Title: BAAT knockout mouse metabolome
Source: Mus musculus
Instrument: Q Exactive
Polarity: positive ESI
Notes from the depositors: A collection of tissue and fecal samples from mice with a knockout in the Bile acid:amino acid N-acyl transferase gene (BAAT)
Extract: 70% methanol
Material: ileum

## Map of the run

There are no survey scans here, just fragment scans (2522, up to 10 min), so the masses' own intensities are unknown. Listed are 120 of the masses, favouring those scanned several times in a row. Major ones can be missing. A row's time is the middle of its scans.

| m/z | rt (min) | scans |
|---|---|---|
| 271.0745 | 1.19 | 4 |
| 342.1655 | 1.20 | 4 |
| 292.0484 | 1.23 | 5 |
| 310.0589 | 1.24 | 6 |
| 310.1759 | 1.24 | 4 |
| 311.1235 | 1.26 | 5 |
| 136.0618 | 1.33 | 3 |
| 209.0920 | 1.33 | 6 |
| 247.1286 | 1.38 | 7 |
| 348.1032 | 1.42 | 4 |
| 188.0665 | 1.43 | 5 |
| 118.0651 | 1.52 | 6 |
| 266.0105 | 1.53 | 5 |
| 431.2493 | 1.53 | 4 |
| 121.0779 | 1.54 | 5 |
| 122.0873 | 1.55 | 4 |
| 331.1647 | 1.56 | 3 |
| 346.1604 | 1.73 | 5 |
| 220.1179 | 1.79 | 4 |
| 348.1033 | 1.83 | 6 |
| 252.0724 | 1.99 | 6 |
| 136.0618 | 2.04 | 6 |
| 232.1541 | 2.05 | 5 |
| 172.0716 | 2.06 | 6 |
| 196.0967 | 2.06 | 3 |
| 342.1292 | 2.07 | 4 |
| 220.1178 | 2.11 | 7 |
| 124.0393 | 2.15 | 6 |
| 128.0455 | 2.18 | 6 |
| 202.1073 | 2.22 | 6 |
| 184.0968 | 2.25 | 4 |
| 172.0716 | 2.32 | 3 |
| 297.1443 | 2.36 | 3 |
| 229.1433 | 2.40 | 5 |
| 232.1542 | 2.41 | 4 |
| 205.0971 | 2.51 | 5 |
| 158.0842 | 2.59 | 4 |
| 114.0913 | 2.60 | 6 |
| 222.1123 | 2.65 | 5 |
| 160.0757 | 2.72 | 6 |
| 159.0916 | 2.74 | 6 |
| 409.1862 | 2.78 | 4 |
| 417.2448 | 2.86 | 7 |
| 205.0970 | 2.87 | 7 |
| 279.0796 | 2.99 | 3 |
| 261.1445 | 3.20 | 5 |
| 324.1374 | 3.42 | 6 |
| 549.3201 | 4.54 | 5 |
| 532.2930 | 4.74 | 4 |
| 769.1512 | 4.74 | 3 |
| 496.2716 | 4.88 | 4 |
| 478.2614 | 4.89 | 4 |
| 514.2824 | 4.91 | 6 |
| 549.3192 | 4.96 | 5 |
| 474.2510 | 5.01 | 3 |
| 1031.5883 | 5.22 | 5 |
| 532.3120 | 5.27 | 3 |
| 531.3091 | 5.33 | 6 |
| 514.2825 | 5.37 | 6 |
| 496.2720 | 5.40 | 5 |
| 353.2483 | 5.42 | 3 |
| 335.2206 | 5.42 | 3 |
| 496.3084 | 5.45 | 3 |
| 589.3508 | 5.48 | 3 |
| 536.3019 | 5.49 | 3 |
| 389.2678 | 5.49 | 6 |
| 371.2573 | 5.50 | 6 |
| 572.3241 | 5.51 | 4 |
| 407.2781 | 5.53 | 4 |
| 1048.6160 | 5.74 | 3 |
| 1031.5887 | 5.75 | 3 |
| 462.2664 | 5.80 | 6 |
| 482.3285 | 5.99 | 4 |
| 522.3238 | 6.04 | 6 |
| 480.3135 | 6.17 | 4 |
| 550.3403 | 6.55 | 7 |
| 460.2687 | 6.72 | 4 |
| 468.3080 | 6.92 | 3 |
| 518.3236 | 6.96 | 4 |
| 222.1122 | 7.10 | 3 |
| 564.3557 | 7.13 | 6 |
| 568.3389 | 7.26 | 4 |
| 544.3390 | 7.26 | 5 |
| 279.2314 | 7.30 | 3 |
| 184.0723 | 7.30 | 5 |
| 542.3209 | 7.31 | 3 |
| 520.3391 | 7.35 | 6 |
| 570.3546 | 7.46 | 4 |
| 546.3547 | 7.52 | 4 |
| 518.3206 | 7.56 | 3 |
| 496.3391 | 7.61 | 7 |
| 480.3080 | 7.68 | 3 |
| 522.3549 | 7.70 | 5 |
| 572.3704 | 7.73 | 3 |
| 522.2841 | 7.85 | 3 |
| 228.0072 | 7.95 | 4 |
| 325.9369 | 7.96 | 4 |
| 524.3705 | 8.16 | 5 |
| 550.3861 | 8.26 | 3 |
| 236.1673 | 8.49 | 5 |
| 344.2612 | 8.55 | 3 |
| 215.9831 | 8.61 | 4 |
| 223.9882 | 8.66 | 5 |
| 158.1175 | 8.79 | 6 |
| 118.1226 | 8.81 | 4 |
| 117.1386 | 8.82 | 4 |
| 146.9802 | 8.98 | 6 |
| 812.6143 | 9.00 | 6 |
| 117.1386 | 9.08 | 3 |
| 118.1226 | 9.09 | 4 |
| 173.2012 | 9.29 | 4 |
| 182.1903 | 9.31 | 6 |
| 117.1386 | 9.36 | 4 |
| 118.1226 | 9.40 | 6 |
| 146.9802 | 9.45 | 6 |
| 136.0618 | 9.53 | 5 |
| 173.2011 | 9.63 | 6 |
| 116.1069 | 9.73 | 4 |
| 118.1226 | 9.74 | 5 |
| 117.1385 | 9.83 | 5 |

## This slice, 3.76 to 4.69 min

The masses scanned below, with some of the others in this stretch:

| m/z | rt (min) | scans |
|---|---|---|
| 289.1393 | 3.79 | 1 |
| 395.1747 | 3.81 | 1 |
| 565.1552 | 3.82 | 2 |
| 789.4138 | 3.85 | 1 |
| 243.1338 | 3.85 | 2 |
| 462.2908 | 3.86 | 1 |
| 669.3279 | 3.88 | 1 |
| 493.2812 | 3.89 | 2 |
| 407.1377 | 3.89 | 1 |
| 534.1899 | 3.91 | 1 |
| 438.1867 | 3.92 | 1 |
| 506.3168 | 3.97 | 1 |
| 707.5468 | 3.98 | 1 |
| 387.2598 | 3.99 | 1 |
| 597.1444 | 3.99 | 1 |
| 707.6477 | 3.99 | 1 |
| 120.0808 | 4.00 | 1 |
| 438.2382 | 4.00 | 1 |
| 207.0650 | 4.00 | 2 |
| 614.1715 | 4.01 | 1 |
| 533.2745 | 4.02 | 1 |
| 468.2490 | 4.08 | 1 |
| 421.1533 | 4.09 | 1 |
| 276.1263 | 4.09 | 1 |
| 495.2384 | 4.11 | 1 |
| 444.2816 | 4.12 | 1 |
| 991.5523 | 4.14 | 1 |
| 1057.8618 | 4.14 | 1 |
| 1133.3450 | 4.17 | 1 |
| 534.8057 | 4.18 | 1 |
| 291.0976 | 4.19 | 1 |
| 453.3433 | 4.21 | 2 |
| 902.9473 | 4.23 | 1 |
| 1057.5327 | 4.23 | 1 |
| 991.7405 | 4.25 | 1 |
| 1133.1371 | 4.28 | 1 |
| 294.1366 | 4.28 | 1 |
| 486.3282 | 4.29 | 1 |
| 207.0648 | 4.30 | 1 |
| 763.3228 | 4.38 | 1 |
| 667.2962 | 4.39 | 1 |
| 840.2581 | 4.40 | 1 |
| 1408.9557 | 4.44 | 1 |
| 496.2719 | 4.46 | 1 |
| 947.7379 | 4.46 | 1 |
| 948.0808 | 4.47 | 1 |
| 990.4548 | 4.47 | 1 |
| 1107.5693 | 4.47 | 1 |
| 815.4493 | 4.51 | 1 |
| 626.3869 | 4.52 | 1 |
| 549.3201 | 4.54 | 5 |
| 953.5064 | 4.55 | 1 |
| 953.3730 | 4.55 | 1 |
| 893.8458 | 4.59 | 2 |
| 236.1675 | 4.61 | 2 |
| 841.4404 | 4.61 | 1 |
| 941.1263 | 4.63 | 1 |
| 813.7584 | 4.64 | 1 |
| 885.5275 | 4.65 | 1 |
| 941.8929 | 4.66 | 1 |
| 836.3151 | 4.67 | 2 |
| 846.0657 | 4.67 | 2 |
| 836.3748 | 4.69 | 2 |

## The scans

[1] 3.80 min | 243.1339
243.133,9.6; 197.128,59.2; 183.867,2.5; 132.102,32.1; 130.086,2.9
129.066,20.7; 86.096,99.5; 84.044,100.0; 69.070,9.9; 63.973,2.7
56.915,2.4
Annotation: Composition C11H19N2O4+; not identified further. (p = 1.00). Likely class: Carboxylic acids and derivatives. Possibly formed in the source.
Peaks:
- 69.070 = C5H9+
- 84.044 = C4H6NO+
- 86.096 = C5H12N+
- 129.066 = C5H9N2O2+
- 132.102 = C6H14NO2+
- 197.128 = C10H17N2O2+ loss of CH2O2
- 243.133 = precursor

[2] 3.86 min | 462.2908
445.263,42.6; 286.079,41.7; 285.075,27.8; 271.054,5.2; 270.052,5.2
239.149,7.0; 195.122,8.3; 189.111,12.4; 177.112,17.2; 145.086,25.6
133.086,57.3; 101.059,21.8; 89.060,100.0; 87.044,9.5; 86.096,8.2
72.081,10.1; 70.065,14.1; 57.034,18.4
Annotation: Ion C19H44NO11+, likely [M+NH4]+ of C19H40O11; structure open. (p = 0.91). Likely class: Glycerolipids. A better scan would help confirm this.
Possible structures for C19H40O11 [M+NH4]+ (probability):
- OCCOCCOCCOCCOCC(O)COCCOCCOCCOCCO (in silico), p=5%
- OCCOCCOCCOCCOCCOCC(O)COCCOCCOCCO (in silico), p=5%
- none of these, p=90%
Peaks:
- 57.034 = C3H5O+
- 87.044 = C4H7O2+
- 89.060 = C4H9O2+
- 101.059 = C5H9O2+
- 133.086 = C6H13O3+
- 145.086 = C7H13O3+
- 177.112 = C8H17O4+
- 189.111 = C9H17O4+
- 195.122 = C8H19O5+
- 239.149 = C10H23O6+
- 445.263 = C19H41O11+ loss of NH3

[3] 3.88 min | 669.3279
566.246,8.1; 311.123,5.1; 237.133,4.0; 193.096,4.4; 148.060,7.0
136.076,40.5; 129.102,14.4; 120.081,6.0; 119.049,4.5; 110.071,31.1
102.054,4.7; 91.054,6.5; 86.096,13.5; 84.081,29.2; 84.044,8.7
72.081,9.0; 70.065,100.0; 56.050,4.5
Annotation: Low-mass fragments fit 148.060 C5H10NO4+, 136.076 C8H10NO+, 129.102 C6H13N2O+, 120.081 C8H10N+, 110.071 C5H8N3+, 91.054 C7H7+, 86.096 C5H12N+, 84.081 C5H10N+, 84.044 C4H6NO+, 72.081 C4H10N+, 70.065 C4H8N+. Commonly read as 136.076 (tyrosine immonium), 110.071 (histidine immonium), 84.081 (lysine or pipecolate immonium), though other structures fit.

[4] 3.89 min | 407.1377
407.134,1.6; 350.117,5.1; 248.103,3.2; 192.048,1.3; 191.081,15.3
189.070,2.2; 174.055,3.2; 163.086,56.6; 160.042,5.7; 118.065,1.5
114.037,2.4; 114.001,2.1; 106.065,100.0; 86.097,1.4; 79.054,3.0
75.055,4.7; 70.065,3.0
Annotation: Tentatively CNC(=O)NC(C(=O)NC1C(=O)N2C1SC(C)(C)C2C(=O)O)c1ccccc1 or a related isomer (C18H22N4O5S, [M+H]+). (p = 0.52). Likely class: Peptidomimetics.
Peaks:
- 75.055 = C2H7N2O+
- 106.065 = C7H8N+
- 160.042 = C6H10NO2S+
- 163.086 = C9H11N2O+
- 191.081 = C10H11N2O2+
- 350.117 = C16H20N3O4S+ loss of C2H3NO
- 407.134 = precursor

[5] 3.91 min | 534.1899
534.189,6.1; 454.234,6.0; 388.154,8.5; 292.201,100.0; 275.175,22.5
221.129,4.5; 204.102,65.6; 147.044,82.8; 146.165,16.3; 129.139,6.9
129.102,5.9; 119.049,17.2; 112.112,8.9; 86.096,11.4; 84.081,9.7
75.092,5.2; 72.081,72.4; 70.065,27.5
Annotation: Ion C25H32N3O8S+, likely [M+H]+ of C25H31N3O8S; structure open. (p = 0.85).
Possible structures for C25H31N3O8S [M+H]+ (probability):
- O=C(C=Cc1ccc(O)cc1)NCCCCNCCCNC(=O)C=Cc1ccc(O)c(OS(=O)(=O)O)c1 (in silico), p=12%
- O=C(C=Cc1ccc(O)cc1)NCCCCNCCCNC(=O)C=Cc1ccc(OS(=O)(=O)O)c(O)c1 (in silico), p=5%
- none of these, p=83%
Peaks:
- 70.065 = C4H8N+
- 72.081 = C4H10N+
- 75.092 = C3H11N2+
- 84.081 = C5H10N+
- 86.096 = C5H12N+
- 112.112 = C7H14N+
- 119.049 = C8H7O+
- 129.102 = C6H13N2O+
- 129.139 = C7H17N2+
- 146.165 = C7H20N3+
- 147.044 = C9H7O2+
- 204.102 = C12H14NO2+
- 221.129 = C12H17N2O2+
- 275.175 = C16H23N2O2+
- 292.201 = C16H26N3O2+
- 454.234 = C25H32N3O5+ loss of SO3
- 534.189 = precursor

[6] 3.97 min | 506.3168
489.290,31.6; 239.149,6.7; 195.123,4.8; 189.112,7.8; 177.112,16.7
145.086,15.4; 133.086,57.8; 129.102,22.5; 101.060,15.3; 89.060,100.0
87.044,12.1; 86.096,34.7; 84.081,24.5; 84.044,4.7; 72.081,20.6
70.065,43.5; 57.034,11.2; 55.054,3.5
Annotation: Tentative composition C21H48NO12+. (p = 0.68).
Peaks:
- 57.034 = C3H5O+
- 87.044 = C4H7O2+
- 89.060 = C4H9O2+
- 101.060 = C5H9O2+
- 133.086 = C6H13O3+
- 145.086 = C7H13O3+
- 177.112 = C8H17O4+
- 189.112 = C9H17O4+
- 195.123 = C8H19O5+
- 239.149 = C10H23O6+
- 489.290 = C21H45O12+ loss of NH3

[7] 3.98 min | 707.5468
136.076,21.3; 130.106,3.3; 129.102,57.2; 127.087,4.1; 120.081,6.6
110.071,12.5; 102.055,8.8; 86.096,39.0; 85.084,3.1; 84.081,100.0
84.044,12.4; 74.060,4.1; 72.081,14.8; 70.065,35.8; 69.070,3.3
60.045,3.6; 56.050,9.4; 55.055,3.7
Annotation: Low-mass fragments fit 136.076 C8H10NO+, 129.102 C6H13N2O+, 120.081 C8H10N+, 110.071 C5H8N3+, 102.055 C4H8NO2+, 86.096 C5H12N+, 84.081 C5H10N+, 84.044 C4H6NO+, 72.081 C4H10N+, 70.065 C4H8N+, 56.050 C3H6N+. Commonly read as 136.076 (tyrosine immonium), 86.096 (leucine or isoleucine immonium), 84.081 (lysine or pipecolate immonium), though other structures fit.

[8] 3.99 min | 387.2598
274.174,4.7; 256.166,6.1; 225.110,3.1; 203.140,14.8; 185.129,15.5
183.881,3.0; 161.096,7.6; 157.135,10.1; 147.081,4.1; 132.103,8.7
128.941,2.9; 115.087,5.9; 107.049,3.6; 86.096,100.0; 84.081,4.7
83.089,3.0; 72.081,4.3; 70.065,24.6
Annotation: Ion C18H35N4O5+, likely [M+H]+ of C18H34N4O5; structure open. (p = 0.87).
Possible structures for C18H34N4O5 [M+H]+ (probability):
- CCC(C)C(N)C(=O)NC(C)C(=O)NC(C)C(=O)NC(C(=O)O)C(C)CC, p=9%
- CCC(C)C(NC(=O)C(NC(=O)C(C)NC(=O)C(C)N)C(C)CC)C(=O)O, p=6%
- CCC(C)C(NC(=O)C(C)NC(=O)C(C)NC(=O)C(N)CC(C)C)C(=O)O (in silico), p=3%
- none of these, p=82%
Peaks:
- 70.065 = C4H8N+
- 72.081 = C4H10N+
- 84.081 = C5H10N+
- 86.096 = C5H12N+
- 115.087 = C5H11N2O+
- 132.103 = C6H14NO2+
- 147.081 = C10H11O+
- 161.096 = C11H13O+
- 185.129 = C9H17N2O2+
- 256.166 = C12H22N3O3+

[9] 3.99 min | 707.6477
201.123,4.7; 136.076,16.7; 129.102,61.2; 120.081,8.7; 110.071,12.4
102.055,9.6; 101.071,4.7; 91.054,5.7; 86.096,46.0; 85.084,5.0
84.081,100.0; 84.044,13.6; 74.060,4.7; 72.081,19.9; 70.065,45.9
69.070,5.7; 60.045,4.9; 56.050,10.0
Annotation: Low-mass fragments fit 136.076 C8H10NO+, 129.102 C6H13N2O+, 120.081 C8H10N+, 110.071 C5H8N3+, 102.055 C4H8NO2+, 91.054 C7H7+, 86.096 C5H12N+, 84.081 C5H10N+, 84.044 C4H6NO+, 72.081 C4H10N+, 70.065 C4H8N+, 69.070 C5H9+, 56.050 C3H6N+. Commonly read as 136.076 (tyrosine immonium), 86.096 (leucine or isoleucine immonium), 84.081 (lysine or pipecolate immonium), though other structures fit.

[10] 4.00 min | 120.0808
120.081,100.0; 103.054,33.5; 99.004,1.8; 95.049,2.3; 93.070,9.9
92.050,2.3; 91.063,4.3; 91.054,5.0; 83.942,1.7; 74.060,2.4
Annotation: Composition C8H10N+; not identified further. (p = 1.00).
Peaks:
- 91.054 = C7H7+ loss of CH3N
- 92.050 = C6H6N+ loss of C2H4
- 93.070 = C7H9+ loss of HCN
- 103.054 = C8H7+ loss of NH3
- 120.081 = precursor

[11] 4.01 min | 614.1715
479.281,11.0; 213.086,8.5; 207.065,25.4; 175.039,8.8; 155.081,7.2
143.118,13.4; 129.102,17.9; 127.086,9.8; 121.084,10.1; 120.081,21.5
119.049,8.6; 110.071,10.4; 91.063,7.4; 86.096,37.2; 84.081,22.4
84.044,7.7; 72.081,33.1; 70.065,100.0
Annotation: Tentative composition C26H32NO16+. A better scan would help confirm this. (p = 0.87).
Peaks:
- 119.049 = C8H7O+
- 175.039 = C10H7O3+
- 207.065 = C11H11O4+

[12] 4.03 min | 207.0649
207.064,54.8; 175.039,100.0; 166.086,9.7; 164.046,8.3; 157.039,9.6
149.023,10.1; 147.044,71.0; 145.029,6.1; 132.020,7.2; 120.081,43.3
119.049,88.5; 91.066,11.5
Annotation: Level 4: C11H11O4+.
Peaks:
- 119.049 = C8H7O+ loss of C3H4O3
- 145.029 = C9H5O2+ loss of C2H6O2
- 147.044 = C9H7O2+ loss of C2H4O2
- 149.023 = C8H5O3+ loss of C3H6O
- 175.039 = C10H7O3+ loss of CH4O
- 207.064 = precursor

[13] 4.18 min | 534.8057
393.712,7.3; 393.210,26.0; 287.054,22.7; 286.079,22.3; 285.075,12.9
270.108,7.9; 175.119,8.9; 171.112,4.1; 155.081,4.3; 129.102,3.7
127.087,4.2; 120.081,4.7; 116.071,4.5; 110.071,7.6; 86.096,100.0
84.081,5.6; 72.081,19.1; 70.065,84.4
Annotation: Low-mass fragments fit 110.071 C5H8N3+, 86.096 C5H12N+, 84.081 C5H10N+, 72.081 C4H10N+, 70.065 C4H8N+. Commonly read as 86.096 (leucine or isoleucine immonium), 70.065 (proline immonium), though other structures fit.

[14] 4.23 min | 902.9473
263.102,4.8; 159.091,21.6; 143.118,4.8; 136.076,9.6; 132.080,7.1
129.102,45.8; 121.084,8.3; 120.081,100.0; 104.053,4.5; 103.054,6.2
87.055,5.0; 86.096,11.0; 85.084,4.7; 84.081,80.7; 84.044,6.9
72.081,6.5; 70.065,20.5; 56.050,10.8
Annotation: Low-mass fragments fit 159.091 C10H11N2+, 136.076 C8H10NO+, 132.080 C9H10N+, 129.102 C6H13N2O+, 120.081 C8H10N+, 103.054 C8H7+, 87.055 C3H7N2O+, 86.096 C5H12N+, 84.081 C5H10N+, 84.044 C4H6NO+, 72.081 C4H10N+, 70.065 C4H8N+, 56.050 C3H6N+. Commonly read as 159.091 (tryptophan immonium), 120.081 (phenylalanine immonium), 84.081 (lysine or pipecolate immonium), though other structures fit.

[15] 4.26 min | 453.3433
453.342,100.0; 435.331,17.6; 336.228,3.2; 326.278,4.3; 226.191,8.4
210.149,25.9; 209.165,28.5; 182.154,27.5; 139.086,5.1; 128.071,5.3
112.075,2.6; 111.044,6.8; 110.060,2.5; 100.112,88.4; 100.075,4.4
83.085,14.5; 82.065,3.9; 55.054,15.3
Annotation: Composition C24H45N4O4+; not identified further. (p = 0.99). Likely class: Lactams.
Peaks:
- 55.054 = C4H7+
- 82.065 = C5H8N+
- 83.085 = C6H11+
- 100.075 = C5H10NO+
- 100.112 = C6H14N+
- 111.044 = C6H7O2+
- 128.071 = C6H10NO2+
- 139.086 = C7H11N2O+
- 182.154 = C11H20NO+
- 209.165 = C12H21N2O+
- 210.149 = C12H20NO2+
- 226.191 = C12H24N3O+
- 435.331 = C24H43N4O3+ loss of H2O
- 453.342 = precursor

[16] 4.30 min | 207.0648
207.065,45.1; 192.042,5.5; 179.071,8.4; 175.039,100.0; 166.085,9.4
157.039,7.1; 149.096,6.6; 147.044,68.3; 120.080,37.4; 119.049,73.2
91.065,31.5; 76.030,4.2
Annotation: The ion is best explained as C11H11O4+.
Peaks:
- 119.049 = C8H7O+ loss of C3H4O3
- 147.044 = C9H7O2+ loss of C2H4O2
- 175.039 = C10H7O3+ loss of CH4O
- 179.071 = C10H11O3+ loss of CO
- 207.065 = precursor

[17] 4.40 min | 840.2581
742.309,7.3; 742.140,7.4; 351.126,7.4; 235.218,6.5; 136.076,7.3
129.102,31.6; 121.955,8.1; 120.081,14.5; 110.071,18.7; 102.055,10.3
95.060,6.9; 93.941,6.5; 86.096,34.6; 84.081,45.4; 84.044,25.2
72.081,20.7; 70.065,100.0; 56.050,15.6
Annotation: Low-mass fragments fit 136.076 C8H10NO+, 129.102 C6H13N2O+, 120.081 C8H10N+, 110.071 C5H8N3+, 102.055 C4H8NO2+, 95.060 C5H7N2+, 86.096 C5H12N+, 84.081 C5H10N+, 84.044 C4H6NO+, 72.081 C4H10N+, 70.065 C4H8N+, 56.050 C3H6N+. Commonly read as 110.071 (histidine immonium), 86.096 (leucine or isoleucine immonium), 84.081 (lysine or pipecolate immonium), though other structures fit.

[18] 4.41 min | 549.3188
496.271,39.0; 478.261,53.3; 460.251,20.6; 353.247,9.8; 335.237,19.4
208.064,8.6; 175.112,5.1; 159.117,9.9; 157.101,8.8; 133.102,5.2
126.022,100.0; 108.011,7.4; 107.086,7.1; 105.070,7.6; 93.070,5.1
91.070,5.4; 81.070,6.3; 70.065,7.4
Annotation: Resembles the [M+NH4]+ spectrum of Taurocholic acid (CC(CCC(=O)NCCS(=O)(=O)O)C1CCC2C3C(O)CC4CC(O)CCC4(C)C3CC(O)C12C, m/z 533.3255); the precursor differs by +O. 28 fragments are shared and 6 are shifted. Formula C26H45NO8S, [M+NH4]+. The formula is firmer than the structure.
Peaks:
- 81.070 = C6H9+
- 93.070 = C7H9+
- 105.070 = C8H9+
- 107.086 = C8H11+
- 126.022 = C2H8NO3S+
- 133.102 = C10H13+
- 157.101 = C12H13+
- 159.117 = C12H15+
- 175.112 = C12H15O+
- 208.064 = C7H14NO4S+
- 335.237 = C24H31O+
- 478.261 = C26H40NO5S+
- 496.271 = C26H42NO6S+ loss of 2 H2O + NH3

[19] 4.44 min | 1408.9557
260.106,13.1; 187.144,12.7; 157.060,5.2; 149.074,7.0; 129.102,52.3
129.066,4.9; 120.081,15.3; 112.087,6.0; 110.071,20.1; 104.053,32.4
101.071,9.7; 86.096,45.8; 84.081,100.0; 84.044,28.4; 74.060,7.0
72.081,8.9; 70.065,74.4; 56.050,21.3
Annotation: Low-mass fragments fit 157.060 C6H9N2O3+, 129.102 C6H13N2O+, 120.081 C8H10N+, 112.087 C5H10N3+, 110.071 C5H8N3+, 101.071 C4H9N2O+, 86.096 C5H12N+, 84.081 C5H10N+, 84.044 C4H6NO+, 74.060 C3H8NO+, 72.081 C4H10N+, 70.065 C4H8N+, 56.050 C3H6N+. Commonly read as 120.081 (phenylalanine immonium), 110.071 (histidine immonium), 86.096 (leucine or isoleucine immonium), though other structures fit.

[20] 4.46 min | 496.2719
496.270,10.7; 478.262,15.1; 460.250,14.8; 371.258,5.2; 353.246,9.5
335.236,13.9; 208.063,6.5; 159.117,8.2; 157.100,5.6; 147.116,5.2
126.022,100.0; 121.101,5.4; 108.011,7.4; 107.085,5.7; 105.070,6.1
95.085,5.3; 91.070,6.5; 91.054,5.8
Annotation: Elutes with scan 18, and the two masses fit one molecule, C26H45NO8S, as [M+NH4]+ there and [M+H-2H2O]+ here. That would make the ion C26H42NO6S+.
Peaks:
- 95.085 = C7H11+
- 105.070 = C8H9+
- 107.085 = C8H11+
- 108.011 = C2H6NO2S+
- 121.101 = C9H13+
- 126.022 = C2H8NO3S+
- 147.116 = C11H15+
- 157.100 = C12H13+
- 159.117 = C12H15+
- 208.063 = C7H14NO4S+
- 335.236 = C24H31O+
- 353.246 = C24H33O2+
- 460.250 = C26H38NO4S+ loss of 2 H2O
- 478.262 = C26H40NO5S+ loss of H2O
- 496.270 = precursor

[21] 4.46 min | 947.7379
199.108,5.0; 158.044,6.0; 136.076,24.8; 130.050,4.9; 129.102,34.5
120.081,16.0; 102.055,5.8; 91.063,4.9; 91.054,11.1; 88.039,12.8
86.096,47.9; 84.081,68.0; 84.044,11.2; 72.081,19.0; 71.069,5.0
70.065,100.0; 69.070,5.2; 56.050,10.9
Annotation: Low-mass fragments fit 136.076 C8H10NO+, 129.102 C6H13N2O+, 120.081 C8H10N+, 102.055 C4H8NO2+, 91.054 C7H7+, 88.039 C3H6NO2+, 86.096 C5H12N+, 84.081 C5H10N+, 84.044 C4H6NO+, 72.081 C4H10N+, 70.065 C4H8N+, 69.070 C5H9+, 56.050 C3H6N+. Commonly read as 136.076 (tyrosine immonium), 120.081 (phenylalanine immonium), 86.096 (leucine or isoleucine immonium), though other structures fit.

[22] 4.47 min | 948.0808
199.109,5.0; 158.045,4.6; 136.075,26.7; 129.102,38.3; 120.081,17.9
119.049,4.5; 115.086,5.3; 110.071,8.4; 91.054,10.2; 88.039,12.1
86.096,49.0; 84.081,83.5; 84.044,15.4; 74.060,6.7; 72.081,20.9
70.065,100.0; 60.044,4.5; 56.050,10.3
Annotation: Low-mass fragments fit 136.075 C8H10NO+, 129.102 C6H13N2O+, 120.081 C8H10N+, 115.086 C5H11N2O+, 110.071 C5H8N3+, 91.054 C7H7+, 88.039 C3H6NO2+, 86.096 C5H12N+, 84.081 C5H10N+, 84.044 C4H6NO+, 74.060 C3H8NO+, 72.081 C4H10N+, 70.065 C4H8N+, 56.050 C3H6N+. Commonly read as 136.075 (tyrosine immonium), 120.081 (phenylalanine immonium), 86.096 (leucine or isoleucine immonium), though other structures fit.

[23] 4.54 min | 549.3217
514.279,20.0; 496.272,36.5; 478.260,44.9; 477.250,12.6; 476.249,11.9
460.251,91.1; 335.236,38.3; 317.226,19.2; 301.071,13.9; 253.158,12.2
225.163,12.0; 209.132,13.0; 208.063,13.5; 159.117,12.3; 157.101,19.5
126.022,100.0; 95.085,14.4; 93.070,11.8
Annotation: C26H49N2O8S+ fits the precursor's mass; [M+NH4]+ of C26H45NO8S. Structure not assigned.
Peaks:
- 93.070 = C7H9+
- 95.085 = C7H11+
- 126.022 = C2H8NO3S+
- 157.101 = C12H13+
- 159.117 = C12H15+
- 208.063 = C7H14NO4S+
- 225.163 = C17H21+
- 317.226 = C16H33N2O2S+
- 460.251 = C26H38NO4S+
- 477.250 = C23H41O8S+ loss of C3H8N2
- 496.272 = C26H42NO6S+ loss of 2 H2O + NH3

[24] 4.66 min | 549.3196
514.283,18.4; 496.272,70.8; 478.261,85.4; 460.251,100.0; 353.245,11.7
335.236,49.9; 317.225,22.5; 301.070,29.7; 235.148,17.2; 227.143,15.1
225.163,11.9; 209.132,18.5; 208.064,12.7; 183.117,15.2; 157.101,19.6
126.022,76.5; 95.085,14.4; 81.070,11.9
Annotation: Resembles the [M+NH4]+ spectrum of a known compound (CC(CCC(=O)O)C1CCC2C3C(O)CC4CC(NCCS(=O)(=O)O)CCC4(C)C3CC(O)C12C, m/z 533.3255); the precursor differs by +O. 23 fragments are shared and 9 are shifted. Ion C26H49N2O8S+, neutral C26H45NO8S. The formula is firmer than the structure.
Peaks:
- 81.070 = C6H9+
- 95.085 = C7H11+
- 126.022 = C2H8NO3S+
- 157.101 = C12H13+
- 183.117 = C14H15+
- 225.163 = C17H21+
- 227.143 = C16H19O+
- 353.245 = C16H37N2O4S+
- 460.251 = C26H38NO4S+
- 478.261 = C26H40NO5S+
- 496.272 = C26H42NO6S+ loss of 2 H2O + NH3
- 514.283 = C26H44NO7S+ loss of H2O + NH3

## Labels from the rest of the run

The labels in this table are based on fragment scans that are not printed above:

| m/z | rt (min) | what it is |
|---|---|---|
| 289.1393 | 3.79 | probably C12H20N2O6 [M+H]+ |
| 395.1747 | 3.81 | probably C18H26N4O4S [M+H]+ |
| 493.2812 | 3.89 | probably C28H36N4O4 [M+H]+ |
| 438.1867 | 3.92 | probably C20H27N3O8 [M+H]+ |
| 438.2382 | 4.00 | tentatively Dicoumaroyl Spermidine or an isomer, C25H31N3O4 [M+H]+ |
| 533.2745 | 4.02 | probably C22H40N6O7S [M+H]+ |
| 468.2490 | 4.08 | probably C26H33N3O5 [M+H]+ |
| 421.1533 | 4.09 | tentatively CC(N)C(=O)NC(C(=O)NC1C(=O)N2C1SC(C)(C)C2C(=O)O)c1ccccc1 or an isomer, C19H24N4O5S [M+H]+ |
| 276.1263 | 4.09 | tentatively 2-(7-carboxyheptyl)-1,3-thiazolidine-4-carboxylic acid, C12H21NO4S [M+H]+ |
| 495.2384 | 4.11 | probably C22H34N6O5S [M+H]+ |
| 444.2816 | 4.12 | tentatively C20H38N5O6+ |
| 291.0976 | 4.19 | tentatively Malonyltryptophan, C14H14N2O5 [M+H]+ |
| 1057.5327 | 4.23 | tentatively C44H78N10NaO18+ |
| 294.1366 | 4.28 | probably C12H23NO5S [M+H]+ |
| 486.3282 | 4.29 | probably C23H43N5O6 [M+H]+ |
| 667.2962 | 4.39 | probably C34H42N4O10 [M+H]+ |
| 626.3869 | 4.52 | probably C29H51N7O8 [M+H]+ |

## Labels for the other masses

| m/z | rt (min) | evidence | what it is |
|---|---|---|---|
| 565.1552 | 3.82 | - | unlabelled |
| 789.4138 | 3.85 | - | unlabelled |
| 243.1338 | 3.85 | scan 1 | C11H19N2O4+ |
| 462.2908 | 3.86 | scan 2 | probably C19H40O11 [M+NH4]+, in a PEG-type series, so probably a contaminant |
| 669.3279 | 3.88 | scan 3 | unlabelled |
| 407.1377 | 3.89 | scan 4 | tentatively CNC(=O)NC(C(=O)NC1C(=O)N2C1SC(C)(C)C2C(=O)O)c1ccccc1 or an isomer, C18H22N4O5S [M+H]+ |
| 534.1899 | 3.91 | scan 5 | probably C25H31N3O8S [M+H]+ |
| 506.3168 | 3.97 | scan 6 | tentatively C21H48NO12+, in a PEG-type series, so probably a contaminant |
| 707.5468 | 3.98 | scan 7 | unlabelled |
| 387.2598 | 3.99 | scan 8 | probably C18H34N4O5 [M+H]+ |
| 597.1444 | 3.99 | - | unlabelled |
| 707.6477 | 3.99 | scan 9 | unlabelled |
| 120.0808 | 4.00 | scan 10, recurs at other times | C8H10N+ (perhaps background, or a peak's tail) |
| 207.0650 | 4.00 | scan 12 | C11H11O4+ |
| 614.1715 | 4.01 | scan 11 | tentatively C26H32NO16+ |
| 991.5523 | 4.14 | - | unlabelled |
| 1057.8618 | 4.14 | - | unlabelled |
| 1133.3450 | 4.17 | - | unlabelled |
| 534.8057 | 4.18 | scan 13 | unlabelled |
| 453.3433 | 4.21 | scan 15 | C24H45N4O4+ |
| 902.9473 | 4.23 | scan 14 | unlabelled |
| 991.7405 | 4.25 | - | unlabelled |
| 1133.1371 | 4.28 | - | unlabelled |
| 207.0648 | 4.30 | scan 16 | C11H11O4+ |
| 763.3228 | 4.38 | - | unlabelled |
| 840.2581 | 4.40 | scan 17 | unlabelled |
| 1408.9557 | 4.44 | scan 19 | unlabelled |
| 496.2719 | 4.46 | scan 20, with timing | probably [M+H-2H2O]+ of the molecule that gives 549.3201 (C26H45NO8S) |
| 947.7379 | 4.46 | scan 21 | unlabelled |
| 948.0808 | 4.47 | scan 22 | unlabelled |
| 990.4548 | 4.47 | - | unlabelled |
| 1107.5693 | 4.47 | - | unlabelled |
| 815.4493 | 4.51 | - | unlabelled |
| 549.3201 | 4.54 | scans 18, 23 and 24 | probably C26H45NO8S [M+NH4]+ |
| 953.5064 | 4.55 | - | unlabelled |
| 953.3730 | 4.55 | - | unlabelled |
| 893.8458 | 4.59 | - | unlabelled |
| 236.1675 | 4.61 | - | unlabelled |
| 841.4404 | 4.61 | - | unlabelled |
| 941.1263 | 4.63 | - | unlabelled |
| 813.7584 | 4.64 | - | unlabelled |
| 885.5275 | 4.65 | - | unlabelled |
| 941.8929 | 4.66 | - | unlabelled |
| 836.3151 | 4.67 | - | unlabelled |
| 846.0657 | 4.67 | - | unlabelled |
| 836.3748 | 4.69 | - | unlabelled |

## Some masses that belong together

- At 4.54 min, 2 masses probably come from one molecule, C26H45NO8S: 549.3201 [M+NH4]+ and 496.2719 [M+H-2H2O]+.